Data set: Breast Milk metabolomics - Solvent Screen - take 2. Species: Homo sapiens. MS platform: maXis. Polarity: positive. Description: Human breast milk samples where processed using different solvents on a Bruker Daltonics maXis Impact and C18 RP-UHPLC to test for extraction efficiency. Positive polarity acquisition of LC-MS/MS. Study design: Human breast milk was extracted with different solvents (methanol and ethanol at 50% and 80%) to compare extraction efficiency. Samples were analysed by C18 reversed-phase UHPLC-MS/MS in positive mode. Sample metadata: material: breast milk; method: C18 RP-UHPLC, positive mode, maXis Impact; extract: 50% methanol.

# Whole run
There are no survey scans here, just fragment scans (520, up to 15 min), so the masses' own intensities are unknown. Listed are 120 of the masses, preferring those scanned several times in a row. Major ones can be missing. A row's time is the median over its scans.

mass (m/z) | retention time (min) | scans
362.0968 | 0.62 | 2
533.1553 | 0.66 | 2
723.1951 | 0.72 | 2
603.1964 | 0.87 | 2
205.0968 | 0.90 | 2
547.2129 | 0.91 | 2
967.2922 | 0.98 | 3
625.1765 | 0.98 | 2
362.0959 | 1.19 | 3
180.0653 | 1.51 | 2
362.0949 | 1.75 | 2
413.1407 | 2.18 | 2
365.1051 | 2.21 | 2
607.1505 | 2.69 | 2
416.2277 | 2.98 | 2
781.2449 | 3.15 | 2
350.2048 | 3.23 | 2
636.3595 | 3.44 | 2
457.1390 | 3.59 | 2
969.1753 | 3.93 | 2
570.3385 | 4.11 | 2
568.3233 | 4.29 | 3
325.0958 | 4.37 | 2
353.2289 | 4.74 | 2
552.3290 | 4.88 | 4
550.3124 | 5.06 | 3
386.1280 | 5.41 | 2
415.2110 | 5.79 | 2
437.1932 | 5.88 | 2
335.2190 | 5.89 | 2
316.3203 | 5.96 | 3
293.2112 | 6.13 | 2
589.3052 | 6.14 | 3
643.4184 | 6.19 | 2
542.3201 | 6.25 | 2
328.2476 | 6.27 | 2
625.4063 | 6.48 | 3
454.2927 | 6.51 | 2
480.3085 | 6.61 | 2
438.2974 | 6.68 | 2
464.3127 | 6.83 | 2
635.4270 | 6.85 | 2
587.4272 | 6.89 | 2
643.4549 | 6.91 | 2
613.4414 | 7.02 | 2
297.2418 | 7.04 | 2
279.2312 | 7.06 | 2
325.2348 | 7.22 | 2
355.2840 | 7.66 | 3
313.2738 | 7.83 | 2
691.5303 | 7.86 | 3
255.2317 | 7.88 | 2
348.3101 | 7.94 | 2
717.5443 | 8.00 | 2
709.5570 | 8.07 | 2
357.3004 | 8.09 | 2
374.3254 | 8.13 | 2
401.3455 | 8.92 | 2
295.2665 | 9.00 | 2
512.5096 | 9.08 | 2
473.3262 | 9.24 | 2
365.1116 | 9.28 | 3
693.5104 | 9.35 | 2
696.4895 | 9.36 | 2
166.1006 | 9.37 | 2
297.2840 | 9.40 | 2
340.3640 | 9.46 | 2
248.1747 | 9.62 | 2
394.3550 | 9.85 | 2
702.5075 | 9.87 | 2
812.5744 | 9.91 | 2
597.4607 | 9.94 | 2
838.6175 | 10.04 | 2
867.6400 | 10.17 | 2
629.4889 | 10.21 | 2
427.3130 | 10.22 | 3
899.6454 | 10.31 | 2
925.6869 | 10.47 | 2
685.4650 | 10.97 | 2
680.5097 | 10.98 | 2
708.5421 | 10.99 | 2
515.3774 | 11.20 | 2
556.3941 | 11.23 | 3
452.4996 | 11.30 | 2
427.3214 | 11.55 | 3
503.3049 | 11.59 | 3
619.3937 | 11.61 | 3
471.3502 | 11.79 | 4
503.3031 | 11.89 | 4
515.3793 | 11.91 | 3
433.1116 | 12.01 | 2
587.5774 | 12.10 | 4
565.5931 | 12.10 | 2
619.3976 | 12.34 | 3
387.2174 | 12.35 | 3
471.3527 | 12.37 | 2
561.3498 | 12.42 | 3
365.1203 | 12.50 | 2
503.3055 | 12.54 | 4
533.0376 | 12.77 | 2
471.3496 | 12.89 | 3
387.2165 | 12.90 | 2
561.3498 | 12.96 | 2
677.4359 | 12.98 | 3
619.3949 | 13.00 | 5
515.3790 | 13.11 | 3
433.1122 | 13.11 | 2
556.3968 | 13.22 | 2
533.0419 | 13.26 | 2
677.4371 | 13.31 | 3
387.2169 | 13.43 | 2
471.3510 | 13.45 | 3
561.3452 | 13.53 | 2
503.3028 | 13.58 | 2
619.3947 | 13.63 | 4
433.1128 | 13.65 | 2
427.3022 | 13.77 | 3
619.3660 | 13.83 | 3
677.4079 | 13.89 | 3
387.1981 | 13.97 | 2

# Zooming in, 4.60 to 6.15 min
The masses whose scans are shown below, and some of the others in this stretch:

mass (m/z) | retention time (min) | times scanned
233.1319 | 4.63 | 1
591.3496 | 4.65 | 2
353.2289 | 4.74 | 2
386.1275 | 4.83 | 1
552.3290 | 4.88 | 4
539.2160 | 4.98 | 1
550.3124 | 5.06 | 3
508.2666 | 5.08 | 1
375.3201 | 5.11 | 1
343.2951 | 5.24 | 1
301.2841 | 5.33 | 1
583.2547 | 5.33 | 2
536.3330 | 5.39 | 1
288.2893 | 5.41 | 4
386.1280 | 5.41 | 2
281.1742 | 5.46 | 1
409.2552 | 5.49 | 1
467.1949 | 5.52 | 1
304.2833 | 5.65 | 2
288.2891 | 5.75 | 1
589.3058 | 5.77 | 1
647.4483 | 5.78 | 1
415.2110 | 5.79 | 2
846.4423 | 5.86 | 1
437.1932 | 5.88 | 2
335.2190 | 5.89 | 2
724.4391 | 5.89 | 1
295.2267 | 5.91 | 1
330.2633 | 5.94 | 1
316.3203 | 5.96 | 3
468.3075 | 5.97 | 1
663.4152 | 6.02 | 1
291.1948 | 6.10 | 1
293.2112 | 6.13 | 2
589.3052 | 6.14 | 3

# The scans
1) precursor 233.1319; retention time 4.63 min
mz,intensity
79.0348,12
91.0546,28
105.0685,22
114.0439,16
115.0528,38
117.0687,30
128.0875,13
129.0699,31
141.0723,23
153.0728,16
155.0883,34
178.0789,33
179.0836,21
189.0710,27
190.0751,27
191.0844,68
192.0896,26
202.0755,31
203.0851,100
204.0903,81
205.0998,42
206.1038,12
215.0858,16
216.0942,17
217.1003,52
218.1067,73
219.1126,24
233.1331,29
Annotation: The ion is C18H17+. Confidence 1.00.
Assigned peaks:
- 91.0546 C7H7+ loss of C11H10
- 105.0685 C8H9+ loss of C10H8
- 115.0528 C9H7+ loss of C9H10
- 117.0687 C9H9+ loss of C9H8
- 129.0699 C10H9+ loss of C8H8
- 179.0836 C14H11+ loss of C4H6
- 189.0710 C15H9+ loss of C3H8
- 191.0844 C15H11+ loss of C3H6
- 203.0851 C16H11+ loss of C2H6
- 205.0998 C16H13+ loss of C2H4
- 217.1003 C17H13+ loss of CH4
- 233.1331 C18H17+ (precursor)

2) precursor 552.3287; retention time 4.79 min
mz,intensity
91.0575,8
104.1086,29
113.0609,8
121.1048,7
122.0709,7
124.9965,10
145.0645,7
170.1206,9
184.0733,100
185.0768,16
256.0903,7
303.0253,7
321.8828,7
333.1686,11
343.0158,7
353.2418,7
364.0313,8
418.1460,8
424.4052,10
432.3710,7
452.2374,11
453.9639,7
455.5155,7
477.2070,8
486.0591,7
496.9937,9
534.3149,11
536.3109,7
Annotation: The ion is C26H51NO9P+. Confidence 0.93.
Assigned peaks:
- 104.1086 C5H14NO+
- 113.0609 C6H9O2+
- 145.0645 C10H9O+
- 184.0733 C5H15NO4P+
- 333.1686 C12H30O8P+
- 353.2418 C17H38O5P+ loss of C9H13NO4
- 432.3710 C24H50NO5+ loss of C2HO4P
- 452.2374 C20H39NO8P+ loss of C6H12O
- 534.3149 C26H49NO8P+ loss of H2O

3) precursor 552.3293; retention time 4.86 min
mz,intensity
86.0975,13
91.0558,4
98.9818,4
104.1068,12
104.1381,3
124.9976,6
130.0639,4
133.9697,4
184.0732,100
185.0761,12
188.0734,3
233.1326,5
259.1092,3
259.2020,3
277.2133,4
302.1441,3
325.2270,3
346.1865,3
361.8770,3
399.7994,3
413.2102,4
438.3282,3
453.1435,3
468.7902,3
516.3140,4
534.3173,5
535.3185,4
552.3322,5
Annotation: Best ion formula, uncertain: C26H51NO9P+. Confidence 0.77.
Assigned peaks:
- 86.0975 C5H12N+
- 104.1068 C5H14NO+
- 184.0732 C5H15NO4P+
- 277.2133 C18H29O2+
- 534.3173 C26H49NO8P+ loss of H2O
- 552.3322 C26H51NO9P+ (precursor)

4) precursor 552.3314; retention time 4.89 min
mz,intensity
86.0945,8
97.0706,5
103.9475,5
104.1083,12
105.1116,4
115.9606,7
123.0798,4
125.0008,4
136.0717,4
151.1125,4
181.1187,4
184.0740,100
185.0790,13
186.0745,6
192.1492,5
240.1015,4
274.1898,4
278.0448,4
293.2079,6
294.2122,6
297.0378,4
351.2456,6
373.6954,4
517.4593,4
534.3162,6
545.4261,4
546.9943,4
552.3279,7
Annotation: Best ion formula, uncertain: C26H51NO9P+. Confidence 0.53.
Assigned peaks:
- 104.1083 C5H14NO+
- 123.0798 C8H11O+
- 186.0745 C8H12NO4+
- 293.2079 C18H29O3+
- 534.3162 C26H49NO8P+ loss of H2O
- 552.3279 C26H51NO9P+ (precursor)

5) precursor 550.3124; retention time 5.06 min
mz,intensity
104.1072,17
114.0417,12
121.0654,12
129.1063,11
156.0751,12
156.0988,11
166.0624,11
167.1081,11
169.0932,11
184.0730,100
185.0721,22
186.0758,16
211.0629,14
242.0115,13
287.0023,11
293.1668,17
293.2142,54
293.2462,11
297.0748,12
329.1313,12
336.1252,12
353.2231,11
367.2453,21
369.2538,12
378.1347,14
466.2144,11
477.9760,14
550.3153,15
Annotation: Ion C26H49NO9P+, likely [M+H]+ of C26H48NO9P; structure open. This scan alone may not settle the call. Confidence 0.81.
Assigned peaks:
- 104.1072 C5H14NO+
- 121.0654 C8H9O+
- 166.0624 C5H13NO3P+
- 167.1081 C10H15O2+
- 184.0730 C5H15NO4P+
- 293.2462 C19H33O2+
- 353.2231 C20H34O3P+ loss of C6H15NO6
- 367.2453 C21H35O5+ loss of C5H14NO4P
- 369.2538 C21H38O3P+ loss of C5H11NO6
- 378.1347 C15H25NO8P+ loss of C11H24O
- 466.2144 C20H37NO9P+ loss of C6H12
- 550.3153 C26H49NO9P+ (precursor)

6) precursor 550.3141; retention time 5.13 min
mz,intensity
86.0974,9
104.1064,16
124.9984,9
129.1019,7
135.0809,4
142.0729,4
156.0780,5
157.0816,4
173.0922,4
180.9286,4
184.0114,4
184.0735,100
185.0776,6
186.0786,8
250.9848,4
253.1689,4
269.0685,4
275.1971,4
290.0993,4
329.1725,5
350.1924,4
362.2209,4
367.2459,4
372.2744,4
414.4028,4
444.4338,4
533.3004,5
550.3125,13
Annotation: Ion C26H49NO9P+, likely [M+H]+ of C26H48NO9P; structure open. This scan alone may not settle the call. Confidence 0.82.
Assigned peaks:
- 86.0974 C5H12N+
- 104.1064 C5H14NO+
- 124.9984 C2H6O4P+
- 135.0809 C9H11O+
- 156.0780 C4H15NO3P+
- 329.1725 C13H30O7P+
- 372.2744 C20H38NO5+ loss of C6H11O4P
- 550.3125 C26H49NO9P+ (precursor)

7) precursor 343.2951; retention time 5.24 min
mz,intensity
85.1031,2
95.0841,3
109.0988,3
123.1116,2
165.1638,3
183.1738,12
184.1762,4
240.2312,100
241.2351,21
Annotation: The ion is C19H39N2O3+. Confidence 1.00. Likely class: Carboxylic acids and derivatives.
Assigned peaks:
- 183.1738 C12H23O+ loss of C7H16N2O2
- 240.2312 C15H30NO+ loss of C4H9NO2

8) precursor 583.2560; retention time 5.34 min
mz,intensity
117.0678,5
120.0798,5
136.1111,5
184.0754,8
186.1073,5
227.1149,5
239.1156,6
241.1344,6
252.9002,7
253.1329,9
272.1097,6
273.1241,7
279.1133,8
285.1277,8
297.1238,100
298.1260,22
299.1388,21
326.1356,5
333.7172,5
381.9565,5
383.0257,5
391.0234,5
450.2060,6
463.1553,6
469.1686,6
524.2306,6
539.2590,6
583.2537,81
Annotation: Best ion formula, uncertain: C33H35N4O6+. Confidence 0.84.
Candidates for C33H34N4O6 [M+H]+, with the chance of each:
- C=CC1=C(C)C(=O)NC1=Cc1[nH]c(Cc2[nH]c3c(c2CCC(=O)O)C(C)C2=C(C=C)C(=O)NC2=C3)c(CCC(=O)O)c1C: 7%
- C=Cc1c(C=C2NC(=O)C(CCC(=O)O)=C2C)[nH]c(C=c2[nH]c(=CC3=NC(=O)C(CCC(=O)O)=C3C)c(C)c2C=C)c1C: 4%
- other: 89%
Assigned peaks:
- 120.0798 C8H10N+
- 136.1111 C9H14N+
- 184.0754 C12H10NO+
- 227.1149 C9H15N4O3+
- 241.1344 C15H17N2O+
- 253.1329 C16H17N2O+
- 279.1133 C17H15N2O2+
- 285.1277 C21H17O+
- 299.1388 C17H19N2O3+
- 463.1553 C30H23O5+ loss of C3H12N4O
- 583.2537 C33H35N4O6+ (precursor)

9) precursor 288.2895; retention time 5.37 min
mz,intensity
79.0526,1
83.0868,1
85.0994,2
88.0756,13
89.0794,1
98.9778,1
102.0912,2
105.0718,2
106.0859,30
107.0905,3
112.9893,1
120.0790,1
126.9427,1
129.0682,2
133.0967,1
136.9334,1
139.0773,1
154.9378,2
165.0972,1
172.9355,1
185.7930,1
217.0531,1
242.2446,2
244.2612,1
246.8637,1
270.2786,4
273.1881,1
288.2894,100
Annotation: The ion is C17H38NO2+. Confidence 0.91.
Candidates for C17H34O2 [M+NH4]+, with the chance of each:
- FA 17:0, CCCCCCCCCCCCCCCCC(=O)O: 8%
- Methyl hexadecanoate, CCCCCCCCCCCCCCCC(=O)OC: 5%
- other: 87%
Assigned peaks:
- 83.0868 C6H11+
- 85.0994 C6H13+
- 88.0756 C4H10NO+
- 102.0912 C5H12NO+ loss of C12H26O
- 106.0859 C4H12NO2+ loss of C13H26
- 244.2612 C15H34NO+ loss of C2H4O
- 270.2786 C17H36NO+ loss of H2O
- 288.2894 C17H38NO2+ (precursor)

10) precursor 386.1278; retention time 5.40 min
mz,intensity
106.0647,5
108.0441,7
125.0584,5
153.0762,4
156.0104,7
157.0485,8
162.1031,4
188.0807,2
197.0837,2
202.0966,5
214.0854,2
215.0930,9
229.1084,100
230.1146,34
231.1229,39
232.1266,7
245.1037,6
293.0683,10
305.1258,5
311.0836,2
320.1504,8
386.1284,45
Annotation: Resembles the [M+H]+ spectrum of Sulfapyrazole (Cc1cc(NS(=O)(=O)c2ccc(N)cc2)n(-c2ccccc2)n1, m/z 329.1067); the precursor differs by +C2H3NO. 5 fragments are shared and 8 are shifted. Formula C18H19N5O3S, [M+H]+. The link is tentative.
Assigned peaks:
- 106.0647 C7H8N+
- 108.0441 C6H6NO+
- 156.0104 C6H6NO2S+
- 188.0807 C10H10N3O+ loss of C8H10N2O2S
- 202.0966 C11H12N3O+ loss of C7H8N2O2S
- 215.0930 C11H11N4O+ loss of C7H9NO2S
- 229.1084 C12H13N4O+ loss of C6H7NO2S
- 231.1229 C12H15N4O+ loss of C6H5NO2S
- 386.1284 C18H20N5O3S+ (precursor)

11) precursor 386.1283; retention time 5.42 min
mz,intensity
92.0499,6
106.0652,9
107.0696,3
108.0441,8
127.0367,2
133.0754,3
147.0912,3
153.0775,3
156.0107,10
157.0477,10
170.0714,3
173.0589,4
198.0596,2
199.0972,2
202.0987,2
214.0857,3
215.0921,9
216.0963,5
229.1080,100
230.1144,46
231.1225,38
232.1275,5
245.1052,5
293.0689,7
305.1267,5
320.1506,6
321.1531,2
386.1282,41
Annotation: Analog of Sulfapyrazole (Cc1cc(NS(=O)(=O)c2ccc(N)cc2)n(-c2ccccc2)n1); mass difference +57.0215, +C2H3NO. 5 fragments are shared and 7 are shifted. So [M+H]+ of C18H19N5O3S. The formula is firmer than the structure.
Assigned peaks:
- 92.0499 C6H6N+
- 106.0652 C7H8N+
- 108.0441 C6H6NO+
- 133.0754 C8H9N2+
- 156.0107 C6H6NO2S+
- 215.0921 C11H11N4O+ loss of C7H9NO2S
- 229.1080 C12H13N4O+ loss of C6H7NO2S
- 386.1282 C18H20N5O3S+ (precursor)

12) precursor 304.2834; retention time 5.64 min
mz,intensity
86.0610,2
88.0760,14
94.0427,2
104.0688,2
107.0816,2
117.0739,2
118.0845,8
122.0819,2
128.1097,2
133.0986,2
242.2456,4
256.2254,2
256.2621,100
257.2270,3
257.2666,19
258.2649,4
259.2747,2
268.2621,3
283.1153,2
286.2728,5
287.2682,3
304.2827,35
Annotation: Tentatively N,N-bis(2-hydroxyethyl)tridecan-1-amine oxide, CCCCCCCCCCCCC[N+]([O-])(CCO)CCO or a related isomer (C17H37NO3, [M+H]+). Confidence 0.64. Likely class: Organonitrogen compounds.
Assigned peaks:
- 88.0760 C4H10NO+
- 118.0845 C5H12NO2+ loss of C12H26O
- 242.2456 C15H32NO+ loss of C2H6O2
- 256.2621 C16H34NO+ loss of CH4O2
- 286.2728 C17H36NO2+ loss of H2O
- 304.2827 C17H38NO3+ (precursor)

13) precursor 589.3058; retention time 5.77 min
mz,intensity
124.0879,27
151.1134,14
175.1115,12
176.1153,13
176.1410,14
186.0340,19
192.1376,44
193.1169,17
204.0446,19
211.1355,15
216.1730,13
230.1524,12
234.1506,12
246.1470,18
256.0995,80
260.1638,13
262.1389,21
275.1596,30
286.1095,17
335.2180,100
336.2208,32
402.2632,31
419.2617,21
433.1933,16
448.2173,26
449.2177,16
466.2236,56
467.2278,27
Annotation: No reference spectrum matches. No formula scored well. Small ions: 151.1134 C10H15O+.

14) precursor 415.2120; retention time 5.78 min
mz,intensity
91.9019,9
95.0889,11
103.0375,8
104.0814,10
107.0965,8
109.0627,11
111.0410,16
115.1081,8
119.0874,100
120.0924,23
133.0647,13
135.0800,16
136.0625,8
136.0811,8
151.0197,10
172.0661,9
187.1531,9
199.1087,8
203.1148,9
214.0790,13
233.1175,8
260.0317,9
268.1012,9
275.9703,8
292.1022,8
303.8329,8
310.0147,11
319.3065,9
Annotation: Best ion formula, uncertain: C24H31O6+. Some main peaks are unassigned, so the spectrum may be mixed.

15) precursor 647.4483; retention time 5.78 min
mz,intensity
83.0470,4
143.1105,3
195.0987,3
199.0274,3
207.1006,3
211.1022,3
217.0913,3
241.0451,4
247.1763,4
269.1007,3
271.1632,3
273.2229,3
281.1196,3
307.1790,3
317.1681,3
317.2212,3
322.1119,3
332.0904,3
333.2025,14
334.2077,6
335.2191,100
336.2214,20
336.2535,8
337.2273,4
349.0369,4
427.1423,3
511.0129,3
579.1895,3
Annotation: Best ion formula, uncertain: C36H64NaO8+. This spectrum alone may not be enough to confirm it. Confidence 0.59.
Assigned peaks:
- 83.0470 C3H8NaO+

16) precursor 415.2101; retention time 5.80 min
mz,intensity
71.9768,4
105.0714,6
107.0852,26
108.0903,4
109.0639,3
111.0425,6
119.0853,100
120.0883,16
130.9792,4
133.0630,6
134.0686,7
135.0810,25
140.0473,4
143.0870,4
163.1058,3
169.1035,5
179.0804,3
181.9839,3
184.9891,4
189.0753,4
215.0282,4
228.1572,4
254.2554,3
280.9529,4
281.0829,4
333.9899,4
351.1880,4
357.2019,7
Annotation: [M+Na]+ of C22H32O6; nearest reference CC12CCCC(C)(C)C1C(O)C=C(C=O)C2CCC(=CC(=O)O)COC(C)=O, or a close isomer.
Assigned peaks:
- 105.0714 C8H9+
- 107.0852 C8H11+
- 119.0853 C9H11+
- 135.0810 C9H11O+

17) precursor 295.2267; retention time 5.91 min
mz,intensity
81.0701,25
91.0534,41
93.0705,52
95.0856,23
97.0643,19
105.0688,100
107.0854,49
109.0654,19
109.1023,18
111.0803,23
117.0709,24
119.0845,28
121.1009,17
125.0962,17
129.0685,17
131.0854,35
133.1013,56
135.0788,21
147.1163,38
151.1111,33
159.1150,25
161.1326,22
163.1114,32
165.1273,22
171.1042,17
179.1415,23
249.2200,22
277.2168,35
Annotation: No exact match. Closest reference: 6-Oxocativic acid, CC1=CC(=O)C2C(C)(C)CCCC2(C)C1CCC(C)CC(=O)O ([M+H]+ 321.2424), shifted by -26.0157 (-C2H2). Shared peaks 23, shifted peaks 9. So [M+H]+ of C18H30O3. The link is tentative.
Assigned peaks:
- 81.0701 C6H9+
- 91.0534 C7H7+
- 93.0705 C7H9+
- 95.0856 C7H11+
- 97.0643 C6H9O+ loss of C12H22O2
- 105.0688 C8H9+ loss of C10H22O3
- 107.0854 C8H11+ loss of C10H20O3
- 109.0654 C7H9O+ loss of C11H22O2
- 109.1023 C8H13+ loss of C10H18O3
- 111.0803 C7H11O+ loss of C11H20O2
- 117.0709 C9H9+
- 119.0845 C9H11+ loss of C9H20O3
- 121.1009 C9H13+ loss of C9H18O3
- 125.0962 C8H13O+ loss of C10H18O2
- 131.0854 C10H11+
- 133.1013 C10H13+ loss of C8H18O3
- 135.0788 C9H11O+ loss of C9H20O2
- 147.1163 C11H15+ loss of C7H16O3
- 151.1111 C10H15O+ loss of C8H16O2
- 159.1150 C12H15+
- 161.1326 C12H17+ loss of C6H14O3
- 163.1114 C11H15O+ loss of C7H16O2
- 165.1273 C11H17O+ loss of C7H14O2
- 179.1415 C12H19O+ loss of C6H12O2
- 249.2200 C17H29O+ loss of CH2O2
- 277.2168 C18H29O2+ loss of H2O

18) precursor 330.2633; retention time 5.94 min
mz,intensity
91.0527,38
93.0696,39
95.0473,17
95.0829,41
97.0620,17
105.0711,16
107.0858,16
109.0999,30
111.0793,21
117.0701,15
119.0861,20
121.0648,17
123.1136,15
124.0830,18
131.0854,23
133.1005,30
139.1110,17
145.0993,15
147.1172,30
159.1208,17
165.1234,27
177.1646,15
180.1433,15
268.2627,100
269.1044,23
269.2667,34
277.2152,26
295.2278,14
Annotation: Best ion formula, uncertain: C18H36NO4+. Confidence 0.66.
Assigned peaks:
- 91.0527 C7H7+
- 93.0696 C7H9+
- 95.0473 C6H7O+
- 105.0711 C8H9+
- 107.0858 C8H11+
- 109.0999 C8H13+
- 111.0793 C7H11O+
- 117.0701 C9H9+
- 119.0861 C9H11+
- 121.0648 C8H9O+
- 131.0854 C10H11+
- 133.1005 C10H13+
- 139.1110 C9H15O+ loss of C9H21NO3
- 145.0993 C11H13+
- 147.1172 C11H15+
- 177.1646 C13H21+
- 268.2627 C17H34NO+ loss of CH2O3
- 277.2152 C18H29O2+ loss of 2 H2O + NH3
- 295.2278 C18H31O3+ loss of H2O + NH3

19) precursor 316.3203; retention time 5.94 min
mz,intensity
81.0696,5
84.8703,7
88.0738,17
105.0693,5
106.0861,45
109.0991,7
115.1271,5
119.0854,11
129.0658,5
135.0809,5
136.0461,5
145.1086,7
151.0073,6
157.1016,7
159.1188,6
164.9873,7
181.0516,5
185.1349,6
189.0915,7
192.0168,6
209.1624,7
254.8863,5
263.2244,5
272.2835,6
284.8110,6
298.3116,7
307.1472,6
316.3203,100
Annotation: Best ion formula, uncertain: C19H42NO2+.

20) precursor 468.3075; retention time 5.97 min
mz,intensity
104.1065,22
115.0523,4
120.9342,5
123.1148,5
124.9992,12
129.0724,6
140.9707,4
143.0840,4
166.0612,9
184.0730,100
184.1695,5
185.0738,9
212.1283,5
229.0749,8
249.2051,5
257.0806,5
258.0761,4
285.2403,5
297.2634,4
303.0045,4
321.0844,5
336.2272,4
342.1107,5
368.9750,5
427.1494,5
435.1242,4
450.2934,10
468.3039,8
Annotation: lysophosphatidylcholine; LPC 14:0; C22H46NO7P; [M+H]+.
Assigned peaks:
- 104.1065 C5H14NO+
- 115.0523 C9H7+
- 124.9992 C2H6O4P+
- 143.0840 C11H11+
- 166.0612 C5H13NO3P+
- 184.0730 C5H15NO4P+
- 184.1695 C11H22NO+
- 212.1283 C11H18NO3+
- 249.2051 C13H29O4+
- 258.0761 C7H17NO7P+
- 285.2403 C17H33O3+ loss of C5H14NO4P
- 336.2272 C16H35NO4P+ loss of C6H12O3
- 450.2934 C22H45NO6P+ loss of H2O
- 468.3039 C22H47NO7P+ (precursor)

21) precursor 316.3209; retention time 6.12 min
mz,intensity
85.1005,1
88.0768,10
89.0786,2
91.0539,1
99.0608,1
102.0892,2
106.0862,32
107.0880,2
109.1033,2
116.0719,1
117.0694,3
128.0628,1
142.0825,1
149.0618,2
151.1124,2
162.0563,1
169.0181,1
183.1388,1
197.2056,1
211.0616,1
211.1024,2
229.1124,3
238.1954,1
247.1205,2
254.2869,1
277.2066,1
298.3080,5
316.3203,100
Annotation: Best ion formula, uncertain: C19H42NO2+. Confidence 0.84.
Assigned peaks:
- 85.1005 C6H13+
- 88.0768 C4H10NO+
- 106.0862 C4H12NO2+
- 254.2869 C17H36N+ loss of C2H6O2
- 298.3080 C19H40NO+ loss of H2O
- 316.3203 C19H42NO2+ (precursor)

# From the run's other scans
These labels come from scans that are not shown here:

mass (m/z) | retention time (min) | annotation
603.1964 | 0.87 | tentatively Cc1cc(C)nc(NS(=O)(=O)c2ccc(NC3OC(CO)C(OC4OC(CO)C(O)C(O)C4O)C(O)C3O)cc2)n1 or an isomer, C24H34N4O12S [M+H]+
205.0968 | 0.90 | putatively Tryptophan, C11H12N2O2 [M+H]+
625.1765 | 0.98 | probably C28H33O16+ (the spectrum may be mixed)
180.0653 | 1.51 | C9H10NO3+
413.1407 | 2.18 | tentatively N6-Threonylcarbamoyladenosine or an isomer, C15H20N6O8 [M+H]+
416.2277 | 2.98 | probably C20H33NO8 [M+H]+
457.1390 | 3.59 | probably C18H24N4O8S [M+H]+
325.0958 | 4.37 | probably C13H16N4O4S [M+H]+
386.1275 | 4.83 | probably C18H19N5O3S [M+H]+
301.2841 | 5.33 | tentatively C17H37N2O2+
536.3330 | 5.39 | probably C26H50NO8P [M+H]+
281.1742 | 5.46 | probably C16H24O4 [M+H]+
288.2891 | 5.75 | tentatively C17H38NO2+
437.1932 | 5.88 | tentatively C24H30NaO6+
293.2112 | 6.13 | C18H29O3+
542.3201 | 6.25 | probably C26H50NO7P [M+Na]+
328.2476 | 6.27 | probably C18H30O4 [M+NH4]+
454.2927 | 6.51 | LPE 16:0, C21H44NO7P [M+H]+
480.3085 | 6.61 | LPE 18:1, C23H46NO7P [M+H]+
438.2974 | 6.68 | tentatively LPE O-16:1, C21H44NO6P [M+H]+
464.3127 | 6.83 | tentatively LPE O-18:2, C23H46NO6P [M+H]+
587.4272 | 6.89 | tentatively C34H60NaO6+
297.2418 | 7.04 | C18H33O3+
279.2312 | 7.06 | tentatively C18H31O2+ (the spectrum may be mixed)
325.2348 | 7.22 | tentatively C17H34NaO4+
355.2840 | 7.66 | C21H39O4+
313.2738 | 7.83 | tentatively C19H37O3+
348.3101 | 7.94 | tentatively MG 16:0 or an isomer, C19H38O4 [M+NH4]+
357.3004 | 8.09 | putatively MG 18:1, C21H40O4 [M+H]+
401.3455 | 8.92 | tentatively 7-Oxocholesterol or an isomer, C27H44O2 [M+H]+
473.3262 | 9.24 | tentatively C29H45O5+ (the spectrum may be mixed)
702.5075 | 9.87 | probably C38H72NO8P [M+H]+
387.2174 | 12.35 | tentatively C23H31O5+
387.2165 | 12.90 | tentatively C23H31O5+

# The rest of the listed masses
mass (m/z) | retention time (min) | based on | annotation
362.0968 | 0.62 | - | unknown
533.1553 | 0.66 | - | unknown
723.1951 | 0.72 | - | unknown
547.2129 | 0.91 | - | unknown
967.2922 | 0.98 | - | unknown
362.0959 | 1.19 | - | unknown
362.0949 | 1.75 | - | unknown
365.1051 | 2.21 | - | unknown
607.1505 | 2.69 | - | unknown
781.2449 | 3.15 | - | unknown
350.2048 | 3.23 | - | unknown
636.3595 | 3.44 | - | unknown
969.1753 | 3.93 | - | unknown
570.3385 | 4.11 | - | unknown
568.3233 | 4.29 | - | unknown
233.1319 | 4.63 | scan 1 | C18H17+
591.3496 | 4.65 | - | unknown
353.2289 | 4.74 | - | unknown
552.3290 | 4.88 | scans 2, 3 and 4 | C26H51NO9P+
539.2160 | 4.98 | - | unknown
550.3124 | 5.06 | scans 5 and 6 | probably C26H48NO9P [M+H]+
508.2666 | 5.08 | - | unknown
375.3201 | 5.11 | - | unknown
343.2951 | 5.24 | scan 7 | C19H39N2O3+
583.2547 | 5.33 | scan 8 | tentatively C33H35N4O6+
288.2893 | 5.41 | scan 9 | C17H38NO2+
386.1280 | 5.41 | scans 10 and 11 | probably C18H19N5O3S [M+H]+
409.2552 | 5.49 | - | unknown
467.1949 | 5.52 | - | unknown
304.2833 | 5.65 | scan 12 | tentatively N,N-bis(2-hydroxyethyl)tridecan-1-amine oxide or an isomer, C17H37NO3 [M+H]+, usually a lab contaminant
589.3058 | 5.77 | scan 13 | unknown
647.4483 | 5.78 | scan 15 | tentatively C36H64NaO8+
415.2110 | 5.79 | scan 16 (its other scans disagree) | tentatively CC(=O)OCC(=CC(=O)O)CCC1C(C=O)=CC(O)C2C(C)(C)CCCC12C or an isomer, C22H32O6 [M+Na]+
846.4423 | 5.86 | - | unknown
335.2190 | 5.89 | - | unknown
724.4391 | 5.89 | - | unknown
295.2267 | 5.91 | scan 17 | probably C18H30O3 [M+H]+
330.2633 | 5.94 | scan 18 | tentatively C18H36NO4+
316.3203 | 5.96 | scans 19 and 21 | tentatively C19H42NO2+
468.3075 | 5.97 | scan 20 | LPC 14:0, C22H46NO7P [M+H]+
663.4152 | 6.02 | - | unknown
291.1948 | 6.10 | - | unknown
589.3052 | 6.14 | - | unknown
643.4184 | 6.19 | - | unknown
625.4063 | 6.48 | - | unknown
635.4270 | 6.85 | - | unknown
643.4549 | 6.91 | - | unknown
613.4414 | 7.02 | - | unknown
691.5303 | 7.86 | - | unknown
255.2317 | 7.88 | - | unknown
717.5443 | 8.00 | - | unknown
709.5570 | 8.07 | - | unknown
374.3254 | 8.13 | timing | probably [M+NH4]+ of the molecule that gives 357.3004 (putatively MG 18:1)
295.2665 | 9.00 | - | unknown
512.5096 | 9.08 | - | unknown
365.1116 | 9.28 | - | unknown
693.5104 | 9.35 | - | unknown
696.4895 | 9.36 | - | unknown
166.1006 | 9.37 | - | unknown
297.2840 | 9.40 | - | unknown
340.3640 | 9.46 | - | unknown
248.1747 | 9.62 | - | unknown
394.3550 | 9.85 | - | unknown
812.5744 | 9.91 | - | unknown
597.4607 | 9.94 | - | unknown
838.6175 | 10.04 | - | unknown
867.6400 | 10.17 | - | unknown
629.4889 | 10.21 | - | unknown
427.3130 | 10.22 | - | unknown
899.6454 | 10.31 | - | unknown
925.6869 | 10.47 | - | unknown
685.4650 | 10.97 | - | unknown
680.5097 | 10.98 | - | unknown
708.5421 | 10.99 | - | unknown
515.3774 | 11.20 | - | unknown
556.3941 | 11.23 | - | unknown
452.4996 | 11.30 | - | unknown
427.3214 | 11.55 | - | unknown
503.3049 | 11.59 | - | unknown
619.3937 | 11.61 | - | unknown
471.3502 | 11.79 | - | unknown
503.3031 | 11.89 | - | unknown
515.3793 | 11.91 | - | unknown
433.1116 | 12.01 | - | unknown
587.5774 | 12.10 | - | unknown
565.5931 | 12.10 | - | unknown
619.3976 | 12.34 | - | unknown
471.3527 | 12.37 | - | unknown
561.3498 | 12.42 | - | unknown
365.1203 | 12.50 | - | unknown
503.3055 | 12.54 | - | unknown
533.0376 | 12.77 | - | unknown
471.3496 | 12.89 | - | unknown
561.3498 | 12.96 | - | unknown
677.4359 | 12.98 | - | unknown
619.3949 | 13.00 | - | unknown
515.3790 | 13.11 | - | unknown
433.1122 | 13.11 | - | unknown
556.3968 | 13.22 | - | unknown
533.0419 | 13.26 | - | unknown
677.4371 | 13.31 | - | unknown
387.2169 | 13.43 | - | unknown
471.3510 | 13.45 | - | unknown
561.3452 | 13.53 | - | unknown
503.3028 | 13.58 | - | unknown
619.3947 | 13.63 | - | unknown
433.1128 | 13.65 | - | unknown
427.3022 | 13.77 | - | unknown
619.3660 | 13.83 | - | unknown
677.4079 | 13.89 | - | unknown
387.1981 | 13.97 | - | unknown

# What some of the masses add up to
- At 8.09 min, 2 masses probably come from one molecule, putatively MG 18:1 (C21H40O4): 357.3004 [M+H]+ and 374.3254 [M+NH4]+.